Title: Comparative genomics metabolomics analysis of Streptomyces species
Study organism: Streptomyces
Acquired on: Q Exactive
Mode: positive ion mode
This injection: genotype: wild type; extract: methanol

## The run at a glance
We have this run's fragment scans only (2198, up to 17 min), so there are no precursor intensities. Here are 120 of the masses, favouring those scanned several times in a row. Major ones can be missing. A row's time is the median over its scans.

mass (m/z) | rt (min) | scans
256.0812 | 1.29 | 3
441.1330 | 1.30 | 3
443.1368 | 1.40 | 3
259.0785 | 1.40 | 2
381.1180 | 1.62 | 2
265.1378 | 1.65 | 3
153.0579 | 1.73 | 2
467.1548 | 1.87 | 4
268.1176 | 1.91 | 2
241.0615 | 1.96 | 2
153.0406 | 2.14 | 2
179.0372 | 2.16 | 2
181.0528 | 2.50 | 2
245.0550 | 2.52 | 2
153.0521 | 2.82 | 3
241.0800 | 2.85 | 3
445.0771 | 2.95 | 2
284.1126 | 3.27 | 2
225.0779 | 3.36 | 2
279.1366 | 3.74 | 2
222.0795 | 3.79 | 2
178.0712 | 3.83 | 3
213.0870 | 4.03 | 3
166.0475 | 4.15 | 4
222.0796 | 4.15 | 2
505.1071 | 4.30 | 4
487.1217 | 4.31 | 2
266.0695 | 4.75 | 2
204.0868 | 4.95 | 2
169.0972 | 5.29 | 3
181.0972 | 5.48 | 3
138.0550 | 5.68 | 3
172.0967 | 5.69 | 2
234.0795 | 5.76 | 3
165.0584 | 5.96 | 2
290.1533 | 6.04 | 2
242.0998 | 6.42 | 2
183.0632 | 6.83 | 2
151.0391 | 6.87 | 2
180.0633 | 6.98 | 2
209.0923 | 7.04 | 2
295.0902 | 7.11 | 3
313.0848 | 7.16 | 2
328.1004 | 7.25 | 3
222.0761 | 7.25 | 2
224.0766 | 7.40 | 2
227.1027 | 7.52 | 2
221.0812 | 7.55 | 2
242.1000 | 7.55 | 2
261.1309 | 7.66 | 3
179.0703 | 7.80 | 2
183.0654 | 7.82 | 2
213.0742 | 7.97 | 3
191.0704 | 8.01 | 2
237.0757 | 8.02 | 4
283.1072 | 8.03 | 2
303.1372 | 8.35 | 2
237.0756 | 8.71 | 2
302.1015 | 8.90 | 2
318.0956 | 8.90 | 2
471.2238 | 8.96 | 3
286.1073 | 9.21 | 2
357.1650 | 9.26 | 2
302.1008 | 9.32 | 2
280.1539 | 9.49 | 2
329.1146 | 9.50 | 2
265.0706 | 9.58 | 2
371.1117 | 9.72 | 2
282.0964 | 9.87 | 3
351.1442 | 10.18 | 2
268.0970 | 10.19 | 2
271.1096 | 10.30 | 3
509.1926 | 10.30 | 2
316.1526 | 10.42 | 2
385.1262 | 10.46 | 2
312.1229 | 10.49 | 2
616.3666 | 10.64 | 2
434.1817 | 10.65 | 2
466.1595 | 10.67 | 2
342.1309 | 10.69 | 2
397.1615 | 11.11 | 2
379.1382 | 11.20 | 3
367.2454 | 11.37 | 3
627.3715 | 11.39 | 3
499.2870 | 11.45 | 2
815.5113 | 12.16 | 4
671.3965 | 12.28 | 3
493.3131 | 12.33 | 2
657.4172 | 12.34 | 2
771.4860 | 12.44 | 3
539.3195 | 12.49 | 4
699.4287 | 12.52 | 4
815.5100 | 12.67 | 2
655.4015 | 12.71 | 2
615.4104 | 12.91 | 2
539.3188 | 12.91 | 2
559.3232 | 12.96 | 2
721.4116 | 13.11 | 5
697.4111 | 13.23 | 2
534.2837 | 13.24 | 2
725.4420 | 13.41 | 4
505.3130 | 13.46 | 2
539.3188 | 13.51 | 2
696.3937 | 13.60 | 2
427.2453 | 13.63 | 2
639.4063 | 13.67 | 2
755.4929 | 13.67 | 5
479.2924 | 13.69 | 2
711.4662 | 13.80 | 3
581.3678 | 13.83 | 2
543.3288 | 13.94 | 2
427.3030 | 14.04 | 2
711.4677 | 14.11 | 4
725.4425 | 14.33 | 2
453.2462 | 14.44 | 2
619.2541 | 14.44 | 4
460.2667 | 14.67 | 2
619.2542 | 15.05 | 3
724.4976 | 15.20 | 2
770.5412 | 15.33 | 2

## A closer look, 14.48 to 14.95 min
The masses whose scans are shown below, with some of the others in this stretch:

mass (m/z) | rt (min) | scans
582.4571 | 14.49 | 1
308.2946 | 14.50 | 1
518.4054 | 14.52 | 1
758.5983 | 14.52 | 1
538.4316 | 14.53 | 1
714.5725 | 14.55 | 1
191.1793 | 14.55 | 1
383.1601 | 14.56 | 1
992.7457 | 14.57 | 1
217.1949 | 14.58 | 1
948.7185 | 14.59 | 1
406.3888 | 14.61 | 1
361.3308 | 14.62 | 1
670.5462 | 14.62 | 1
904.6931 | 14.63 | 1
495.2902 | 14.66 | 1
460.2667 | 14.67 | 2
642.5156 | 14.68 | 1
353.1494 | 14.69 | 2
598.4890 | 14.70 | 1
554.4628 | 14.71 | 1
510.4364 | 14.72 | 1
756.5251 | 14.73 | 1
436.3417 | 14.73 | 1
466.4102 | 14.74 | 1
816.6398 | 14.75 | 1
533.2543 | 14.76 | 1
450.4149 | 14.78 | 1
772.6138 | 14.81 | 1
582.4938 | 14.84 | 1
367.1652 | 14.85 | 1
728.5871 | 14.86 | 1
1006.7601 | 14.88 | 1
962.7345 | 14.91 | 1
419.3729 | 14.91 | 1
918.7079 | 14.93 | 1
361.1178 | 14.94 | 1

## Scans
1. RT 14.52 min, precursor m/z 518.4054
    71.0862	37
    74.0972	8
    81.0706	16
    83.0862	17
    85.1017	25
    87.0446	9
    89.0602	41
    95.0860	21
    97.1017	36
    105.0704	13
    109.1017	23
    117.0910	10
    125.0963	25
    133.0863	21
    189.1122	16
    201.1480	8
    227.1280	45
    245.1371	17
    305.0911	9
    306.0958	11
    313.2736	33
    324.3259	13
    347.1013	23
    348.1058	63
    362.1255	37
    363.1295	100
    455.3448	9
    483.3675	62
Tentative composition C28H56NO7+.
Annotated peaks: 71.0862: C5H11+; 74.0972: C4H12N+; 81.0706: C6H9+; 83.0862: C6H11+; 85.1017: C6H13+; 87.0446: C4H7O2+; 95.0860: C7H11+; 97.1017: C7H13+; 105.0704: C8H9+; 109.1017: C8H13+; 117.0910: C6H13O2+; 125.0963: C8H13O+; 189.1122: C9H17O4+; 227.1280: C12H19O4+; 313.2736: C19H37O3+; 324.3259: C21H42NO+

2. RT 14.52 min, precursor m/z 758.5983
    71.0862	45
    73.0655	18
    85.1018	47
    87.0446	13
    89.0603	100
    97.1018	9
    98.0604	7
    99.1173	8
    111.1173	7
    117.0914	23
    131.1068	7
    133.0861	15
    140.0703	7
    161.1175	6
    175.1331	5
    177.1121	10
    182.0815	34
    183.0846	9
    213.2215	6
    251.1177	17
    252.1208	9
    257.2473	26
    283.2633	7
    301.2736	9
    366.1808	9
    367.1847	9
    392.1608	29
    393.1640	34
Ion formula C39H84NO12+; adduct and structure open.
Annotated peaks: 71.0862: C5H11+; 73.0655: C4H9O+; 85.1018: C6H13+; 87.0446: C4H7O2+; 89.0603: C4H9O2+; 97.1018: C7H13+; 99.1173: C7H15+; 111.1173: C8H15+; 117.0914: C6H13O2+; 131.1068: C7H15O2+; 133.0861: C6H13O3+; 161.1175: C8H17O3+; 175.1331: C9H19O3+; 177.1121: C8H17O4+; 182.0815: C9H12NO3+; 213.2215: C14H29O+; 257.2473: C16H33O2+; 283.2633: C18H35O2+; 301.2736: C18H37O3+

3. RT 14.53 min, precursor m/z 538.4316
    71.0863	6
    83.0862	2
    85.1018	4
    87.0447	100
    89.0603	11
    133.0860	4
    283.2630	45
Likely formula C28H56O8 ([M+NH4]+, ion C28H60NO8+).
Annotated peaks: 71.0863: C5H11+; 85.1018: C6H13+; 87.0447: C4H7O2+; 283.2630: C18H35O2+
Possible structures for C28H56O8 [M+NH4]+ (probability): CCCCCCCCCCCCCCOCCOCCOCCOCCOCCOCCOC(C)=O (in silico) (0.15); CCCCCCCCCCCCCCCCOCCOCCOCCOCCOCCOCC(=O)O (0.05); CCCCCCCCCCCCCCOCCOCCOCCOCCOCCOCCC(=O)OC (in silico) (0.04); something else (0.76)

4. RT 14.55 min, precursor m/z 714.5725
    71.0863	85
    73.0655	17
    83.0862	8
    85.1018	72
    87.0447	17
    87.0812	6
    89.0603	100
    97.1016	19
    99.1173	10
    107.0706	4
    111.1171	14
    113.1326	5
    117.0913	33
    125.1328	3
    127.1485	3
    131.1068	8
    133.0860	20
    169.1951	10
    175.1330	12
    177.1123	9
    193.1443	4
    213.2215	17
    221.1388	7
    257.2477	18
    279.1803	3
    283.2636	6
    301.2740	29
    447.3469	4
Likely formula C37H76O11 ([M+NH4]+, ion C37H80NO11+).
Annotated peaks: 71.0863: C5H11+; 73.0655: C4H9O+; 83.0862: C6H11+; 85.1018: C6H13+; 87.0447: C4H7O2+; 87.0812: C5H11O+; 97.1016: C7H13+; 99.1173: C7H15+; 107.0706: C4H11O3+; 111.1171: C8H15+; 113.1326: C8H17+; 117.0913: C6H13O2+; 131.1068: C7H15O2+; 169.1951: C12H25+; 175.1330: C9H19O3+; 213.2215: C14H29O+; 257.2477: C16H33O2+; 283.2636: C18H35O2+; 301.2740: C18H37O3+

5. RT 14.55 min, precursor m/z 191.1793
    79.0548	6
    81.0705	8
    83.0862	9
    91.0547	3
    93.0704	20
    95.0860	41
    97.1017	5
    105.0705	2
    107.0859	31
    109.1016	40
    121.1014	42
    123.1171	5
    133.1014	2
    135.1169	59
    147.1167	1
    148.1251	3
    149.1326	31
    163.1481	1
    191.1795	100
Ion formula C14H23+; adduct and structure open.
Annotated peaks: 79.0548: C6H7+; 81.0705: C6H9+; 83.0862: C6H11+; 91.0547: C7H7+; 93.0704: C7H9+ loss of C7H14; 95.0860: C7H11+ loss of C7H12; 97.1017: C7H13+ loss of C7H10; 105.0705: C8H9+ loss of C6H14; 107.0859: C8H11+ loss of C6H12; 109.1016: C8H13+ loss of C6H10; 121.1014: C9H13+ loss of C5H10; 123.1171: C9H15+ loss of C5H8; 135.1169: C10H15+ loss of C4H8; 149.1326: C11H17+ loss of C3H6; 191.1795: C14H23+ (precursor)

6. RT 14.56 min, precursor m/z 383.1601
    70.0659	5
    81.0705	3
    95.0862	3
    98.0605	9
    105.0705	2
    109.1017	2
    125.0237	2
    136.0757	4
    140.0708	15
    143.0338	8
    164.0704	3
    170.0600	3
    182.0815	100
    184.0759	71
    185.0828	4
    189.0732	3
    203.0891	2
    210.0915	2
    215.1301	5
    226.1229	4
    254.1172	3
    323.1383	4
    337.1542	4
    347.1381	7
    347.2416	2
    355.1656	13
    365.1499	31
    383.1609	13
Best formula C21H22N2O5 as [M+H]+; not identified further.
Annotated peaks: 70.0659: C4H8N+; 98.0605: C5H8NO+; 136.0757: C8H10NO+; 140.0708: C7H10NO2+; 143.0338: C6H7O4+; 182.0815: C9H12NO3+; 184.0759: C12H10NO+; 355.1656: C20H23N2O4+ loss of CO; 365.1499: C21H21N2O4+ loss of H2O; 383.1609: C21H23N2O5+ (precursor)

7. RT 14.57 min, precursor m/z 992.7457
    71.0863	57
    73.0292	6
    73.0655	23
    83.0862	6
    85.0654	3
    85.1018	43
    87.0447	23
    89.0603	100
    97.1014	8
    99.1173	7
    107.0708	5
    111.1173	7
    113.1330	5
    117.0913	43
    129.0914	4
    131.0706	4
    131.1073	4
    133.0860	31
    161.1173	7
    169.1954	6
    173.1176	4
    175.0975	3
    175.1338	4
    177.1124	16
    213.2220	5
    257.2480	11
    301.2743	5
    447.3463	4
Likely formula C50H102O17 ([M+NH4]+, ion C50H106NO17+).
Annotated peaks: 71.0863: C5H11+; 73.0292: C3H5O2+; 73.0655: C4H9O+; 83.0862: C6H11+; 85.1018: C6H13+; 87.0447: C4H7O2+; 89.0603: C4H9O2+; 97.1014: C7H13+; 99.1173: C7H15+; 107.0708: C4H11O3+; 111.1173: C8H15+; 113.1330: C8H17+; 117.0913: C6H13O2+; 129.0914: C7H13O2+; 131.0706: C6H11O3+; 133.0860: C6H13O3+; 161.1173: C8H17O3+; 169.1954: C12H25+; 177.1124: C8H17O4+; 213.2220: C14H29O+; 257.2480: C16H33O2+; 301.2743: C18H37O3+
Possible structures for C50H102O17 [M+NH4]+ (probability): CCCCCCCCCCCCCCCCCCOCCOCCOCCOCCOCCOCCOCCOCCOCCOCCOCCOCCOCCOCCOCCOCCO (0.52); CC(C)CCCCCCCCCCCCCCCOCCOCCOCCOCCOCCOCCOCCOCCOCCOCCOCCOCCOCCOCCOCCOCCO (0.04); something else (0.44)

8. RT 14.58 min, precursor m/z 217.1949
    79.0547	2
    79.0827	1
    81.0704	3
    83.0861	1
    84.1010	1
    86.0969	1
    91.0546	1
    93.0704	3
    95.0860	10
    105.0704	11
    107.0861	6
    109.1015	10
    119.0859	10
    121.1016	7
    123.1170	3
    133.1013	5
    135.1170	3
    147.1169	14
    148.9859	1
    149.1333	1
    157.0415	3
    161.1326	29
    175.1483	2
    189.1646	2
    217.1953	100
Ion formula C16H25+; adduct and structure open.
Annotated peaks: 79.0547: C6H7+; 81.0704: C6H9+; 91.0546: C7H7+; 93.0704: C7H9+; 95.0860: C7H11+; 105.0704: C8H9+; 107.0861: C8H11+; 109.1015: C8H13+; 119.0859: C9H11+ loss of C7H14; 121.1016: C9H13+ loss of C7H12; 123.1170: C9H15+ loss of C7H10; 133.1013: C10H13+ loss of C6H12; 135.1170: C10H15+ loss of C6H10; 147.1169: C11H15+ loss of C5H10; 161.1326: C12H17+ loss of C4H8; 175.1483: C13H19+ loss of C3H6; 189.1646: C14H21+ loss of C2H4; 217.1953: C16H25+ (precursor)

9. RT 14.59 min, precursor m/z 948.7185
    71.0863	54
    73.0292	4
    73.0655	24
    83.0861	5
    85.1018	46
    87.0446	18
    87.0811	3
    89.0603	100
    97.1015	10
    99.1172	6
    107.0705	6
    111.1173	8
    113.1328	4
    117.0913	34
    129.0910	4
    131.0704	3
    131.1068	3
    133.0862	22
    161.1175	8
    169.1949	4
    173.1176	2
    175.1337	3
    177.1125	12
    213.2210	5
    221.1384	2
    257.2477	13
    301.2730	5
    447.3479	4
Likely formula C48H98O16 ([M+NH4]+, ion C48H102NO16+).
Annotated peaks: 71.0863: C5H11+; 73.0655: C4H9O+; 83.0861: C6H11+; 85.1018: C6H13+; 87.0446: C4H7O2+; 89.0603: C4H9O2+; 97.1015: C7H13+; 99.1172: C7H15+; 107.0705: C4H11O3+; 111.1173: C8H15+; 117.0913: C6H13O2+; 129.0910: C7H13O2+; 133.0862: C6H13O3+; 161.1175: C8H17O3+; 169.1949: C12H25+; 177.1125: C8H17O4+; 213.2210: C14H29O+; 257.2477: C16H33O2+
Possible structures for C48H98O16 [M+NH4]+ (probability): CCCCCCCCCCCCCCCCCCOCCOCCOCCOCCOCCOCCOCCOCCOCCOCCOCCOCCOCCOCCOCCO (0.48); something else (0.52)

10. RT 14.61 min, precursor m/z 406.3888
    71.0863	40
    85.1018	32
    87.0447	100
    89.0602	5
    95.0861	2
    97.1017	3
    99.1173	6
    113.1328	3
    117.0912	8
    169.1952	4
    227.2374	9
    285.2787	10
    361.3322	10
Mass differences fit C2H7N to 361.3322. By mass alone: 117.0912 C6H13O2+, 99.1173 C7H15+, 87.0447 C4H7O2+, 85.1018 C6H13+, 71.0863 C5H11+. No formula scored well. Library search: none.

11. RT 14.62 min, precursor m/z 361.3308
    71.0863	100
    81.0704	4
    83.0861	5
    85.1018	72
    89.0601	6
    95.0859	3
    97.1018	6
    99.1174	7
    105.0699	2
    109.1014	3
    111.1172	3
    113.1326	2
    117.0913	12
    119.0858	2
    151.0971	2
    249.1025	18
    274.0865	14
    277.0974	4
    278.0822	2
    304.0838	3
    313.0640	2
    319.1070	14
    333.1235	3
Likely formula C21H44O4 ([M+H]+, ion C21H45O4+).
Annotated peaks: 71.0863: C5H11+; 83.0861: C6H11+; 85.1018: C6H13+; 97.1018: C7H13+; 99.1174: C7H15+; 117.0913: C6H13O2+

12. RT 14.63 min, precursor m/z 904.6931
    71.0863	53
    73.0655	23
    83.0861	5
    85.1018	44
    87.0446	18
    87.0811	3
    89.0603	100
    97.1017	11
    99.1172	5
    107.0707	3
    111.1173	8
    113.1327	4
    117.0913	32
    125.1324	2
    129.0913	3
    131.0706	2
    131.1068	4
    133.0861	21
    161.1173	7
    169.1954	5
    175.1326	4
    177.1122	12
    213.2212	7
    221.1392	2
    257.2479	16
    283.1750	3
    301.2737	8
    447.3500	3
Likely formula C46H94O15 ([M+NH4]+, ion C46H98NO15+).
Annotated peaks: 71.0863: C5H11+; 73.0655: C4H9O+; 83.0861: C6H11+; 85.1018: C6H13+; 87.0446: C4H7O2+; 89.0603: C4H9O2+; 97.1017: C7H13+; 99.1172: C7H15+; 111.1173: C8H15+; 117.0913: C6H13O2+; 133.0861: C6H13O3+; 161.1173: C8H17O3+; 169.1954: C12H25+; 177.1122: C8H17O4+; 213.2212: C14H29O+; 257.2479: C16H33O2+; 301.2737: C18H37O3+
Possible structures for C46H94O15 [M+NH4]+ (probability): CCCCCCCCCCCCCCCCCCOCCOCCOCCOCCOCCOCCOCCOCCOCCOCCOCCOCCOCCOCCO (0.49); something else (0.51)

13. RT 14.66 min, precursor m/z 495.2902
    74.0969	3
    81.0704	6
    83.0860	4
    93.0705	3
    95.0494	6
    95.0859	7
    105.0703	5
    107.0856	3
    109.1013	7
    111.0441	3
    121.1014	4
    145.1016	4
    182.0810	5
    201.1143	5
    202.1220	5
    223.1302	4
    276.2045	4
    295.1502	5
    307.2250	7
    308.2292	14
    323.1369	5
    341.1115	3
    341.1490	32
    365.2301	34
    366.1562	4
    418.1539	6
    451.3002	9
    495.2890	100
By mass alone: 145.1016 C11H13+, 121.1014 C9H13+, 111.0441 C6H7O2+, 109.1013 C8H13+, 107.0856 C8H11+, 105.0703 C8H9+, 95.0859 C7H11+, 95.0494 C6H7O+, 93.0705 C7H9+, 83.0860 C6H11+, 81.0704 C6H9+, 74.0969 C4H12N+. No formula scored well. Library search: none.

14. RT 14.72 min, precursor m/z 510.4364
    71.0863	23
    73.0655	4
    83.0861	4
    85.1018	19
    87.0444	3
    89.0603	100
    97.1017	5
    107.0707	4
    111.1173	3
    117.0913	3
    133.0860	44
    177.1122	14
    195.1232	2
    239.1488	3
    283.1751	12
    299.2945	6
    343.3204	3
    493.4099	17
Likely formula C27H56O7 ([M+NH4]+, ion C27H60NO7+). Likely class: Organooxygen compounds.
Annotated peaks: 71.0863: C5H11+; 83.0861: C6H11+; 85.1018: C6H13+; 97.1017: C7H13+; 283.1751: C12H27O7+; 493.4099: C27H57O7+ loss of NH3
Possible structures for C27H56O7 [M+NH4]+ (probability): CCCCCCCCCCCCCCCOCCOCCOCCOCCOCCOCCO (0.50); something else (0.50)

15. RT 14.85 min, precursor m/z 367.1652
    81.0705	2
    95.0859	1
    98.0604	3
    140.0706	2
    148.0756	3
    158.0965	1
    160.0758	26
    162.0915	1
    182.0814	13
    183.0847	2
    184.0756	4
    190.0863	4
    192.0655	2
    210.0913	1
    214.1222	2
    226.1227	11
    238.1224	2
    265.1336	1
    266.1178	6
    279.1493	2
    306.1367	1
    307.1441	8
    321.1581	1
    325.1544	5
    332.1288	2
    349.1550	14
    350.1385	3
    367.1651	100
Likely formula C21H22N2O4 ([M+H]+, ion C21H23N2O4+).
Annotated peaks: 81.0705: C6H9+; 95.0859: C7H11+; 98.0604: C5H8NO+; 140.0706: C7H10NO2+; 148.0756: C9H10NO+; 158.0965: C11H12N+; 160.0758: C10H10NO+; 162.0915: C10H12NO+; 182.0814: C9H12NO3+; 184.0756: C12H10NO+; 190.0863: C11H12NO2+; 192.0655: C10H10NO3+; 210.0913: C14H12NO+; 214.1222: C14H16NO+; 226.1227: C15H16NO+; 238.1224: C16H16NO+; 265.1336: C17H17N2O+; 266.1178: C17H16NO2+; 279.1493: C18H19N2O+ loss of C3H4O3; 307.1441: C19H19N2O2+ loss of C2H4O2; 325.1544: C19H21N2O3+ loss of C2H2O; 332.1288: C21H18NO3+ loss of H2O + NH3; 349.1550: C21H21N2O3+ loss of H2O; 350.1385: C21H20NO4+ loss of NH3; 367.1651: C21H23N2O4+ (precursor)
Possible structures for C21H22N2O4 [M+H]+ (probability): Speradine a, CC(=O)C1=C(O)C2C3C4C(=O)N(C)c5cccc(c54)CC3C(C)(C)N2C1=O (0.23); something else (0.77)

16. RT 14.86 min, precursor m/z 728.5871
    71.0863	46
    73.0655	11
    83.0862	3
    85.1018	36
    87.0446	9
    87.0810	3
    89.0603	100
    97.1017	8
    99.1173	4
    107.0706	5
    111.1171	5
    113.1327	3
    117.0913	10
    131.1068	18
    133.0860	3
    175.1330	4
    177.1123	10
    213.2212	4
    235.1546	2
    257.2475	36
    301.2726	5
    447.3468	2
Tentatively CCCCCCCCCCCCOCC(C)OCC(C)OCC(C)OCC(C)OCC(C)OCC(C)OCCOCCOCCOCCO or a related isomer (C38H78O11, [M+NH4]+).
Annotated peaks: 71.0863: C5H11+; 73.0655: C4H9O+; 85.1018: C6H13+; 87.0446: C4H7O2+; 97.1017: C7H13+; 99.1173: C7H15+; 107.0706: C4H11O3+; 111.1171: C8H15+; 117.0913: C6H13O2+; 131.1068: C7H15O2+; 257.2475: C16H33O2+

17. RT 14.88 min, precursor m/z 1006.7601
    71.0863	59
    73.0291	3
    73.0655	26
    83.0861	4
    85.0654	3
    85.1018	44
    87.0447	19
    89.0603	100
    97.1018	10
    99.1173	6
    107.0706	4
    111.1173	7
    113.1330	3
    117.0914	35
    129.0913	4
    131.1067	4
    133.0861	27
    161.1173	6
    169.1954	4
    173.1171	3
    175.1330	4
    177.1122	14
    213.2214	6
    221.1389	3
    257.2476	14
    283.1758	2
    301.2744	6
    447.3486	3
By mass alone: 161.1173 C8H17O3+, 133.0861 C6H13O3+, 117.0914 C6H13O2+, 111.1173 C8H15+, 99.1173 C7H15+, 97.1018 C7H13+, 89.0603 C4H9O2+, 87.0447 C4H7O2+, 85.1018 C6H13+, 73.0655 C4H9O+, 71.0863 C5H11+. Commonly read as 133.0861 (polyethylene glycol unit), 89.0603 (polyethylene glycol unit), though other structures fit. No formula scored well. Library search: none.

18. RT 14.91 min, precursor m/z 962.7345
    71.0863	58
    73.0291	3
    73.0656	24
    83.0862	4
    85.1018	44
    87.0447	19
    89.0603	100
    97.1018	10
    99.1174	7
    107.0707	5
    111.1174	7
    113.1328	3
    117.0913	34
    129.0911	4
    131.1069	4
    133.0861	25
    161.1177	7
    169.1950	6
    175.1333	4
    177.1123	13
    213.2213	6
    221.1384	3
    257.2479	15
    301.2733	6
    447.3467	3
Tentative composition C49H104NO16+.
Annotated peaks: 71.0863: C5H11+; 73.0656: C4H9O+; 83.0862: C6H11+; 85.1018: C6H13+; 87.0447: C4H7O2+; 89.0603: C4H9O2+; 97.1018: C7H13+; 99.1174: C7H15+; 107.0707: C4H11O3+; 111.1174: C8H15+; 117.0913: C6H13O2+; 129.0911: C7H13O2+; 133.0861: C6H13O3+; 161.1177: C8H17O3+; 169.1950: C12H25+; 177.1123: C8H17O4+; 213.2213: C14H29O+; 257.2479: C16H33O2+

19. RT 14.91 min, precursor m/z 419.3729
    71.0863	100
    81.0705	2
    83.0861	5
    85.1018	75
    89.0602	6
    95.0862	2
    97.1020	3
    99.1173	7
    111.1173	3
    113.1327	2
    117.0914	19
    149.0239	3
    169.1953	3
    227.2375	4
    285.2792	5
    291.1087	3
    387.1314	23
Tentatively CCCCCCCCCCCCOCC(C)OCC(C)OCC(C)OCC(C)O or a related isomer (C24H50O5, [M+H]+).
Annotated peaks: 71.0863: C5H11+; 83.0861: C6H11+; 85.1018: C6H13+; 99.1173: C7H15+; 117.0914: C6H13O2+; 227.2375: C15H31O+; 285.2792: C18H37O2+
Possible structures for C24H50O5 [M+H]+ (probability): CCCCCCCCCCCCOCC(C)OCC(C)OCC(C)OCC(C)O (0.36); 2-[2-[2-(2-dodecoxypropoxy)propoxy]propoxy]propan-1-ol, CCCCCCCCCCCCOC(C)COC(C)COC(C)COC(C)CO (0.10); something else (0.54)

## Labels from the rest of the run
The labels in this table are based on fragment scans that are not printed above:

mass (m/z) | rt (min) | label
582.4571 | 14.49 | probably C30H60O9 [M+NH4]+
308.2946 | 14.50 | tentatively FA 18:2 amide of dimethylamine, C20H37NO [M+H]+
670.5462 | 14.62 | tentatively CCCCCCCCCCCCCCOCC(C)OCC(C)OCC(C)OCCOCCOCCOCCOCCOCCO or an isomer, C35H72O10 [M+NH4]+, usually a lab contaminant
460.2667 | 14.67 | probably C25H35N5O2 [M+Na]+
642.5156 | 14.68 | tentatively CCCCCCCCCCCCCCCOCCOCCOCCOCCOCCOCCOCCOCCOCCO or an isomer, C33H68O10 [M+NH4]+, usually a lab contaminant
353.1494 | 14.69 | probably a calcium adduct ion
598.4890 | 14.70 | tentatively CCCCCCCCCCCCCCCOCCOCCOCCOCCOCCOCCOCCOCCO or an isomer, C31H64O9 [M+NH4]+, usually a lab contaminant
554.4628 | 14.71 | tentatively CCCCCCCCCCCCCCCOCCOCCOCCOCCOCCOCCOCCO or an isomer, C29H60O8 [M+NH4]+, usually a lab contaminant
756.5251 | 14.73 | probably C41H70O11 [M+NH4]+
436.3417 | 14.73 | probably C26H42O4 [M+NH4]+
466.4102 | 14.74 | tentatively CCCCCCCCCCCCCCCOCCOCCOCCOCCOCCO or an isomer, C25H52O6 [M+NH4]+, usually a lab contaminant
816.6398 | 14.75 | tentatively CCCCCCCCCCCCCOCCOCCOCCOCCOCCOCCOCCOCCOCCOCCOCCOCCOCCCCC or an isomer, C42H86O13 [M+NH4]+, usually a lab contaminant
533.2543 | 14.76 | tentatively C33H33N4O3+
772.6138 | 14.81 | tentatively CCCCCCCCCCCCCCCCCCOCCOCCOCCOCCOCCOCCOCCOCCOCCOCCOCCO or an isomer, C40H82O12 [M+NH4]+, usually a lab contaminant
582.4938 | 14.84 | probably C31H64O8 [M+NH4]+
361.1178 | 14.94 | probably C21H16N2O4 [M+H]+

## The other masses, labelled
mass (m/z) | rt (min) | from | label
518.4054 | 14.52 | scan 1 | tentatively C28H56NO7+
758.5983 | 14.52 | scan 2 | C39H84NO12+
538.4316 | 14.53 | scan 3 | probably C28H56O8 [M+NH4]+
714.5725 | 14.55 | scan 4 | probably C37H76O11 [M+NH4]+
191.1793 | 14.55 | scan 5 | C14H23+
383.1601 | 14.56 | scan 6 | probably C21H22N2O5 [M+H]+
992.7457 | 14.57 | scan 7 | probably C50H102O17 [M+NH4]+
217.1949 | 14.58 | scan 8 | C16H25+
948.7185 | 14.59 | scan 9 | probably C48H98O16 [M+NH4]+
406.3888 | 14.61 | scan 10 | unknown
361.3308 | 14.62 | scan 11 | probably C21H44O4 [M+H]+
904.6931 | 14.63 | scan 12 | probably C46H94O15 [M+NH4]+
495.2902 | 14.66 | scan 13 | unknown
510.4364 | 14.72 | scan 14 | probably C27H56O7 [M+NH4]+
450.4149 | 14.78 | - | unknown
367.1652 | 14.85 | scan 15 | probably C21H22N2O4 [M+H]+
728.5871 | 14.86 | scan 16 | tentatively CCCCCCCCCCCCOCC(C)OCC(C)OCC(C)OCC(C)OCC(C)OCC(C)OCCOCCOCCOCCO or an isomer, C38H78O11 [M+NH4]+, usually a lab contaminant
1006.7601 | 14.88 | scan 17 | unknown
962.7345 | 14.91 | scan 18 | tentatively C49H104NO16+
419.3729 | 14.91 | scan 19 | tentatively CCCCCCCCCCCCOCC(C)OCC(C)OCC(C)OCC(C)O or an isomer, C24H50O5 [M+H]+, usually a lab contaminant
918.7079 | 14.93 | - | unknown